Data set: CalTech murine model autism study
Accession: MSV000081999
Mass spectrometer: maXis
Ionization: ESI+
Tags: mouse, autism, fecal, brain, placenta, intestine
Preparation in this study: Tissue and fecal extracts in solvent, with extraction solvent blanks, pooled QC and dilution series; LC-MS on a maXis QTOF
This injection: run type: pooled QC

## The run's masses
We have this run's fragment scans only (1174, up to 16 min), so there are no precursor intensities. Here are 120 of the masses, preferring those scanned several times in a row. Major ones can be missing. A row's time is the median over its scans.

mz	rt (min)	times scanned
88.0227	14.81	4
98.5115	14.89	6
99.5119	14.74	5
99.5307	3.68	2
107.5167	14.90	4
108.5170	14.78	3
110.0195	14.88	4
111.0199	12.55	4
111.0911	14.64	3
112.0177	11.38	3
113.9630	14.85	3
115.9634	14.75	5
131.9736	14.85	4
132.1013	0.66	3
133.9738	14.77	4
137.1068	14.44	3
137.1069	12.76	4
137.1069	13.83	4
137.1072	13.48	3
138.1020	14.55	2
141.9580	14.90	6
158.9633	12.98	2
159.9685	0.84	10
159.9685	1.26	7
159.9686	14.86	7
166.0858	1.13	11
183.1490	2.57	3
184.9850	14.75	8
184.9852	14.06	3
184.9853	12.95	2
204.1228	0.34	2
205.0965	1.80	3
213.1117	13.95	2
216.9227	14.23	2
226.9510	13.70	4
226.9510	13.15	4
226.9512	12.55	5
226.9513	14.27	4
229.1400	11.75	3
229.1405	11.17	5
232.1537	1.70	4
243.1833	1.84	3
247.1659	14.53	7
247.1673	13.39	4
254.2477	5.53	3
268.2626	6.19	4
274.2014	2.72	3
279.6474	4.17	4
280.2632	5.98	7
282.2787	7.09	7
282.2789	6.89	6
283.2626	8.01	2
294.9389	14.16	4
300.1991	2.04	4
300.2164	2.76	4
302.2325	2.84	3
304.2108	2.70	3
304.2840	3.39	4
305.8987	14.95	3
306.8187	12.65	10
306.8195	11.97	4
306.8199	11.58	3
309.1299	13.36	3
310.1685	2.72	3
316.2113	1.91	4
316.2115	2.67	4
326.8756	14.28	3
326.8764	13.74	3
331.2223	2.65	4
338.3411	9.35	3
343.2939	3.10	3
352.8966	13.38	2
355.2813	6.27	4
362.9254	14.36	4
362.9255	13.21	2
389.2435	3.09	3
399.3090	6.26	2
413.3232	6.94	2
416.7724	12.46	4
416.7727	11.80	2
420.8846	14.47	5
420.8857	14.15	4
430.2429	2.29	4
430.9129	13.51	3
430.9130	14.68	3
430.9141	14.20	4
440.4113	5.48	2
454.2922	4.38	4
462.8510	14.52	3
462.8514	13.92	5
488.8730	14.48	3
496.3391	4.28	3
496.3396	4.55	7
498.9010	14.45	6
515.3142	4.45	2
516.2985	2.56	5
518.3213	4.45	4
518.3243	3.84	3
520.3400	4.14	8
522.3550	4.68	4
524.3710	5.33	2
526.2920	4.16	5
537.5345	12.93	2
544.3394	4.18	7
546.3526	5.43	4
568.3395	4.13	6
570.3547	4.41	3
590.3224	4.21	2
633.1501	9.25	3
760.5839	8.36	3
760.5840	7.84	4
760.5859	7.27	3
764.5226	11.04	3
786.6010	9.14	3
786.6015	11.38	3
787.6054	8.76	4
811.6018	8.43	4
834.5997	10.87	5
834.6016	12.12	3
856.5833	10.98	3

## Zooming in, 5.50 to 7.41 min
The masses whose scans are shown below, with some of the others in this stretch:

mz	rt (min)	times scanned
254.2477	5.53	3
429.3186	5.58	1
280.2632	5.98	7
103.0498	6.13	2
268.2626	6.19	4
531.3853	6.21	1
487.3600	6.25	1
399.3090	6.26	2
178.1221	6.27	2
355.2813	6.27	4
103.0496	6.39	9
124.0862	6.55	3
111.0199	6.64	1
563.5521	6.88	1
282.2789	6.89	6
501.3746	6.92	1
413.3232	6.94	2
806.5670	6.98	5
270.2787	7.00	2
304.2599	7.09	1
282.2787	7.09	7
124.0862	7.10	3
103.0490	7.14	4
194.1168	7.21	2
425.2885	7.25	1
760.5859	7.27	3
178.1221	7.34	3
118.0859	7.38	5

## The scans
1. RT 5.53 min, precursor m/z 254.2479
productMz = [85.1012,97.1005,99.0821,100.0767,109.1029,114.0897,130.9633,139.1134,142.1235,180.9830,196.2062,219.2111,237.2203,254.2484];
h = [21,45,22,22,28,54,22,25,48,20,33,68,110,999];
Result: Tentatively the lipid FA 16:1 amide (C16H31NO, [M+H]+).

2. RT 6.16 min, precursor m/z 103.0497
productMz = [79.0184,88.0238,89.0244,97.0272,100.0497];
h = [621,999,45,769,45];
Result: Ion formula probably C3H7N2O2+. A better scan would help confirm this. Some main peaks are unassigned, so the spectrum may be mixed.

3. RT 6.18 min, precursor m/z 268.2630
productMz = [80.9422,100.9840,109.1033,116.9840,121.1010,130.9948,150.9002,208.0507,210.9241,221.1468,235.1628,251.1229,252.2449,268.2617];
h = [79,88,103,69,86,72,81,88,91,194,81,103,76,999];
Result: Ion formula probably C17H34NO+. A better scan would help confirm this.

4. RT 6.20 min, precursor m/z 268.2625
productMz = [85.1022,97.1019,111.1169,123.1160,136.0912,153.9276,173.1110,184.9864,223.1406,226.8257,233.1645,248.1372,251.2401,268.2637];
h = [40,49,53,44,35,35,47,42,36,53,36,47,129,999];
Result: Ion formula probably C17H34NO+.

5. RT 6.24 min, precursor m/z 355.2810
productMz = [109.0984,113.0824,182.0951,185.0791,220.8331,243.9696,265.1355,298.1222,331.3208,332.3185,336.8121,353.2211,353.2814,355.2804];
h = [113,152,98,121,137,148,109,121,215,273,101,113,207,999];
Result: The ion is C21H39O4+. A better scan would help confirm this. Some main peaks are unassigned, so the spectrum may be mixed.

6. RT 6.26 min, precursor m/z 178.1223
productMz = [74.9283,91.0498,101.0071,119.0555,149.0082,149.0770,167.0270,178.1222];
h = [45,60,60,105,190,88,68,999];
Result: Ion formula probably C11H16NO+.

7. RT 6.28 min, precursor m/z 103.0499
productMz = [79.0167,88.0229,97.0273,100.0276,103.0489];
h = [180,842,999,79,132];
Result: Ion formula probably C3H7N2O2+. A better scan would help confirm this. Some main peaks are unassigned, so the spectrum may be mixed.

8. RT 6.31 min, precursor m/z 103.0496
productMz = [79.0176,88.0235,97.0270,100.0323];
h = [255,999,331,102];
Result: Ion formula probably C3H7N2O2+. A better scan would help confirm this. Some main peaks are unassigned, so the spectrum may be mixed.

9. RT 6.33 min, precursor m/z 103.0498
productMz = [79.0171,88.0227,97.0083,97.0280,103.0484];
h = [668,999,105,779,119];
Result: Ion formula probably C3H7N2O2+. A better scan would help confirm this. Some main peaks are unassigned, so the spectrum may be mixed.

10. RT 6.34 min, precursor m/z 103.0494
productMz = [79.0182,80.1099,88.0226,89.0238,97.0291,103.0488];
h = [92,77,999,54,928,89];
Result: Ion formula probably C3H7N2O2+. A better scan would help confirm this. Some main peaks are unassigned, so the spectrum may be mixed.

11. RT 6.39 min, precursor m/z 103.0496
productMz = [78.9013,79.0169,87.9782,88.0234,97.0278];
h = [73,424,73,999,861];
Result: Ion formula probably C3H7N2O2+. A better scan would help confirm this. Some main peaks are unassigned, so the spectrum may be mixed.

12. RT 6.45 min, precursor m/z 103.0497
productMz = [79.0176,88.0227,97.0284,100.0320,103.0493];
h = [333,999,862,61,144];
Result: Ion formula probably C3H7N2O2+. A better scan would help confirm this. Some main peaks are unassigned, so the spectrum may be mixed.

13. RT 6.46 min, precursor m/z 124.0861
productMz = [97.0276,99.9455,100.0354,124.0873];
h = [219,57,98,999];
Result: Ion formula probably C6H10N3+.

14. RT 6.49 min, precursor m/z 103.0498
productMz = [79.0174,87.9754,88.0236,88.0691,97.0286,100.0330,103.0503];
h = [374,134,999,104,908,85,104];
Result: Ion formula probably C3H7N2O2+. A better scan would help confirm this. Some main peaks are unassigned, so the spectrum may be mixed.

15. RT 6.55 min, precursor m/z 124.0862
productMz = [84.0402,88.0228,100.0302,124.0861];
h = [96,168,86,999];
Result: Ion formula probably C6H10N3+.

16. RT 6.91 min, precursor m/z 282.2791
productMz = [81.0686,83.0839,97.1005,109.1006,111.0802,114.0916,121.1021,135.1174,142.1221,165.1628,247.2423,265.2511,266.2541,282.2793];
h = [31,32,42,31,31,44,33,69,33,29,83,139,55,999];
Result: Tentatively the lipid FA 18:1 amide (C18H35NO, [M+H]+). Estimated probability 0.61.
Assigned peaks:
- 81.0686 C6H9+
- 97.1005 C7H13+ (C11H23NO lost)
- 109.1006 C8H13+ (C10H23NO lost)
- 111.0802 C7H11O+ (C11H25N lost)
- 114.0916 C6H12NO+ (C12H24 lost)
- 121.1021 C9H13+
- 135.1174 C10H15+
- 142.1221 C8H16NO+ (C10H20 lost)
- 165.1628 C12H21+ (C6H15NO lost)
- 247.2423 C18H31+ (H2O + NH3 lost)
- 265.2511 C18H33O+ (NH3 lost)
- 282.2793 C18H36NO+ (precursor)

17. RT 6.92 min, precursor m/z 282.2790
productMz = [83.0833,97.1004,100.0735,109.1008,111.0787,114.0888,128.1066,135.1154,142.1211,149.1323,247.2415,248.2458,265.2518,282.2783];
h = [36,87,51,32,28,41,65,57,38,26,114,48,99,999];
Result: Tentatively the lipid FA 18:1 amide (C18H35NO, [M+H]+). Estimated probability 0.50.
Assigned peaks:
- 97.1004 C7H13+ (C11H23NO lost)
- 109.1008 C8H13+ (C10H23NO lost)
- 128.1066 C7H14NO+ (C11H22 lost)
- 135.1154 C10H15+
- 142.1211 C8H16NO+ (C10H20 lost)
- 149.1323 C11H17+
- 247.2415 C18H31+ (H2O + NH3 lost)
- 265.2518 C18H33O+ (NH3 lost)
- 282.2783 C18H36NO+ (precursor)

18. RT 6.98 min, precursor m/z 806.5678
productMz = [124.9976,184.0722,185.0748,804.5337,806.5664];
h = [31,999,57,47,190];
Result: Ion C46H81NO8P+, likely [M+H]+ of C46H80NO8P; structure open. Estimated probability 0.82. Likely class: Glycerophospholipids. A better scan would help confirm this.
Assigned peaks:
- 184.0722 C5H15NO4P+
- 806.5664 C46H81NO8P+ (precursor)

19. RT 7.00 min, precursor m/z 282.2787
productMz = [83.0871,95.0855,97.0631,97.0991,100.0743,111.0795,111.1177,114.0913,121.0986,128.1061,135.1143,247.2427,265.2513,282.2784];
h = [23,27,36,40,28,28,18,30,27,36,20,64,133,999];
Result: Tentatively the lipid FA 18:1 amide (C18H35NO, [M+H]+). Estimated probability 0.54.
Assigned peaks:
- 95.0855 C7H11+ (C11H25NO lost)
- 100.0743 C5H10NO+ (C13H26 lost)
- 111.0795 C7H11O+ (C11H25N lost)
- 111.1177 C8H15+ (C10H21NO lost)
- 114.0913 C6H12NO+ (C12H24 lost)
- 128.1061 C7H14NO+ (C11H22 lost)
- 247.2427 C18H31+ (H2O + NH3 lost)
- 265.2513 C18H33O+ (NH3 lost)
- 282.2784 C18H36NO+ (precursor)

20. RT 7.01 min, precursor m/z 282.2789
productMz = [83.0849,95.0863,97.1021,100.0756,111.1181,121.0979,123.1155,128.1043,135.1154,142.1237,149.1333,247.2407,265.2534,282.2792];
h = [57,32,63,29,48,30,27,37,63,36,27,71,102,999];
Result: Tentatively the lipid FA 18:1 amide (C18H35NO, [M+H]+). Estimated probability 0.54.
Assigned peaks:
- 83.0849 C6H11+ (C12H25NO lost)
- 95.0863 C7H11+ (C11H25NO lost)
- 97.1021 C7H13+ (C11H23NO lost)
- 100.0756 C5H10NO+ (C13H26 lost)
- 123.1155 C9H15+ (C9H21NO lost)
- 135.1154 C10H15+
- 149.1333 C11H17+
- 247.2407 C18H31+ (H2O + NH3 lost)
- 265.2534 C18H33O+ (NH3 lost)
- 282.2792 C18H36NO+ (precursor)

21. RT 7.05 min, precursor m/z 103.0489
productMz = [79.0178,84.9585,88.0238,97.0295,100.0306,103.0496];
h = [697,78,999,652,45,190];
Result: Unknown.

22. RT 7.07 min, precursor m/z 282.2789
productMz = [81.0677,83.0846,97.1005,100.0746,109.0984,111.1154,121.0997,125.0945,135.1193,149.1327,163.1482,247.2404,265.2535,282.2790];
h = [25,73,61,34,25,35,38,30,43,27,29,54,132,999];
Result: Ion C18H36NO+, likely [M+H]+ of C18H35NO; structure open. Estimated probability 0.84. Likely class: Fatty Acyls.
Assigned peaks:
- 83.0846 C6H11+ (C12H25NO lost)
- 97.1005 C7H13+ (C11H23NO lost)
- 100.0746 C5H10NO+ (C13H26 lost)
- 111.1154 C8H15+ (C10H21NO lost)
- 121.0997 C9H13+
- 149.1327 C11H17+
- 247.2404 C18H31+ (H2O + NH3 lost)
- 265.2535 C18H33O+ (NH3 lost)
- 282.2790 C18H36NO+ (precursor)

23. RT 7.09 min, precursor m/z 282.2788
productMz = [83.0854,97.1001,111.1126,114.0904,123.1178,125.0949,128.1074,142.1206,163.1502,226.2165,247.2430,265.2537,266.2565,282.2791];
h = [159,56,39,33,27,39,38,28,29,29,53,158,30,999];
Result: Tentatively the lipid FA 18:1 amide (C18H35NO, [M+H]+). Estimated probability 0.54.
Assigned peaks:
- 83.0854 C6H11+ (C12H25NO lost)
- 97.1001 C7H13+ (C11H23NO lost)
- 114.0904 C6H12NO+ (C12H24 lost)
- 123.1178 C9H15+ (C9H21NO lost)
- 125.0949 C8H13O+ (C10H23N lost)
- 128.1074 C7H14NO+ (C11H22 lost)
- 226.2165 C14H28NO+ (C4H8 lost)
- 247.2430 C18H31+ (H2O + NH3 lost)
- 265.2537 C18H33O+ (NH3 lost)
- 282.2791 C18H36NO+ (precursor)

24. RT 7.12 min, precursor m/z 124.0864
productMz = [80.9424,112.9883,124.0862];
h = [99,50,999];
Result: Ion formula probably C6H10N3+. A better scan would help confirm this.

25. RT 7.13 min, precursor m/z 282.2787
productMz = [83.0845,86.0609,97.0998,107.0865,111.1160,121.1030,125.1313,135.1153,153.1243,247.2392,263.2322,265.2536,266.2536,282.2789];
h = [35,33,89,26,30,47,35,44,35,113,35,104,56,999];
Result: The ion is C18H36NO+.

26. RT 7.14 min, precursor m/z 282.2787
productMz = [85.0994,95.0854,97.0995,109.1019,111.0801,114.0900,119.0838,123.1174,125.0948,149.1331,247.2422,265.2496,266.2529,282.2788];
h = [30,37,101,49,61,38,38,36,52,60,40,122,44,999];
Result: The ion is C18H36NO+.

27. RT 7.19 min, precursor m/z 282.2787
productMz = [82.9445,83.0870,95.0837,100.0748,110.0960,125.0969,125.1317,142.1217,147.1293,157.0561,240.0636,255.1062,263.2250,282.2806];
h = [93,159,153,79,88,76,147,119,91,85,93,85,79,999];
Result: Ion C18H36NO+, likely [M+H]+ of C18H35NO; structure open.

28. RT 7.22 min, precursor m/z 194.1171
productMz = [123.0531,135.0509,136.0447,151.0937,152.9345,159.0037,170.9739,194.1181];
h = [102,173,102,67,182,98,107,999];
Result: Ion formula probably C11H16NO2+. A better scan would help confirm this.

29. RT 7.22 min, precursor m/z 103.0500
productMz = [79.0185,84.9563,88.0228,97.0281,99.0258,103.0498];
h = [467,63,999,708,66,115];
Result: Ion formula probably C3H7N2O2+. A better scan would help confirm this. Some main peaks are unassigned, so the spectrum may be mixed.

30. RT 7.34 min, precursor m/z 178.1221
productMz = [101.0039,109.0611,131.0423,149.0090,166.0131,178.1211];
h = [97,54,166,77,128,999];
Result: Ion formula probably C11H16NO+.

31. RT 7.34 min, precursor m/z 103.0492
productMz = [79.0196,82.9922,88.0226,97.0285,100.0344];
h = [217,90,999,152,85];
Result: Ion formula probably C3H7N2O2+. A better scan would help confirm this. Some main peaks are unassigned, so the spectrum may be mixed.

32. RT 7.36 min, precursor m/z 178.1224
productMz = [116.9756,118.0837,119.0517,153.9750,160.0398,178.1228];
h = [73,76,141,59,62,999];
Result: The ion is C11H16NO+. A better scan would help confirm this.

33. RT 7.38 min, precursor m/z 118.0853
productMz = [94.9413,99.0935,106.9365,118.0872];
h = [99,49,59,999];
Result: Ion formula probably C5H12NO2+. A better scan would help confirm this.

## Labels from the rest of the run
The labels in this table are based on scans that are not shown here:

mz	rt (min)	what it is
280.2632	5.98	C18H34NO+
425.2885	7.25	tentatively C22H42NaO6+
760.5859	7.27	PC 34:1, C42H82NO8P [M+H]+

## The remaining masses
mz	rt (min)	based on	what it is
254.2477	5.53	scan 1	tentatively FA 16:1 amide, C16H31NO [M+H]+
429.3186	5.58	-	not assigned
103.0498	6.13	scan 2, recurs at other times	tentatively C3H7N2O2+ (the spectrum may be mixed) (perhaps background, or a peak's tail)
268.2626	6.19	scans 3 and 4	tentatively C17H34NO+
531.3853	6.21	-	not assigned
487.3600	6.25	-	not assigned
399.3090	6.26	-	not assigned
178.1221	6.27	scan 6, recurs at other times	tentatively C11H16NO+ (perhaps background, or a peak's tail)
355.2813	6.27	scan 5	probably C21H39O4+ (the spectrum may be mixed)
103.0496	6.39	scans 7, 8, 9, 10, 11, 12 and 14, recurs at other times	tentatively C3H7N2O2+ (the spectrum may be mixed) (perhaps background, or a peak's tail)
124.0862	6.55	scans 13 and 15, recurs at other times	tentatively C6H10N3+ (perhaps background, or a peak's tail)
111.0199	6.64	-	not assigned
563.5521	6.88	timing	probably [2M+H]+ of the molecule that gives 282.2789 (tentatively FA 18:1 amide), usually a lab contaminant
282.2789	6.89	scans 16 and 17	tentatively FA 18:1 amide, C18H35NO [M+H]+, usually a lab contaminant
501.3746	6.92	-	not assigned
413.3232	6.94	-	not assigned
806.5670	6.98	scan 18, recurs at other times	probably C46H80NO8P [M+H]+ (perhaps background, or a peak's tail)
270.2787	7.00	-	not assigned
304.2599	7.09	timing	probably [M+Na]+ of the molecule that gives 282.2787 (tentatively FA 18:1 amide), usually a lab contaminant
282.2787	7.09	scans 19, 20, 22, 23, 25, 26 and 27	tentatively FA 18:1 amide, C18H35NO [M+H]+, usually a lab contaminant
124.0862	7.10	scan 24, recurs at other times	tentatively C6H10N3+ (perhaps background, or a peak's tail)
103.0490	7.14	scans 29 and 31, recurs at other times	tentatively C3H7N2O2+ (the spectrum may be mixed) (perhaps background, or a peak's tail)
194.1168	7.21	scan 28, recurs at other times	tentatively C11H16NO2+ (perhaps background, or a peak's tail)
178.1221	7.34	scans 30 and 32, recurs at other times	tentatively C11H16NO+ (perhaps background, or a peak's tail)
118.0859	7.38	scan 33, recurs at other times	tentatively C5H12NO2+ (perhaps background, or a peak's tail)

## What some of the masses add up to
- At 6.89 min, 2 masses probably come from one molecule, tentatively FA 18:1 amide (C18H35NO), usually a lab contaminant: 282.2789 [M+H]+ and 563.5521 [2M+H]+.
- At 7.09 min, 2 masses probably come from one molecule, tentatively FA 18:1 amide (C18H35NO), usually a lab contaminant: 282.2787 [M+H]+ and 304.2599 [M+Na]+.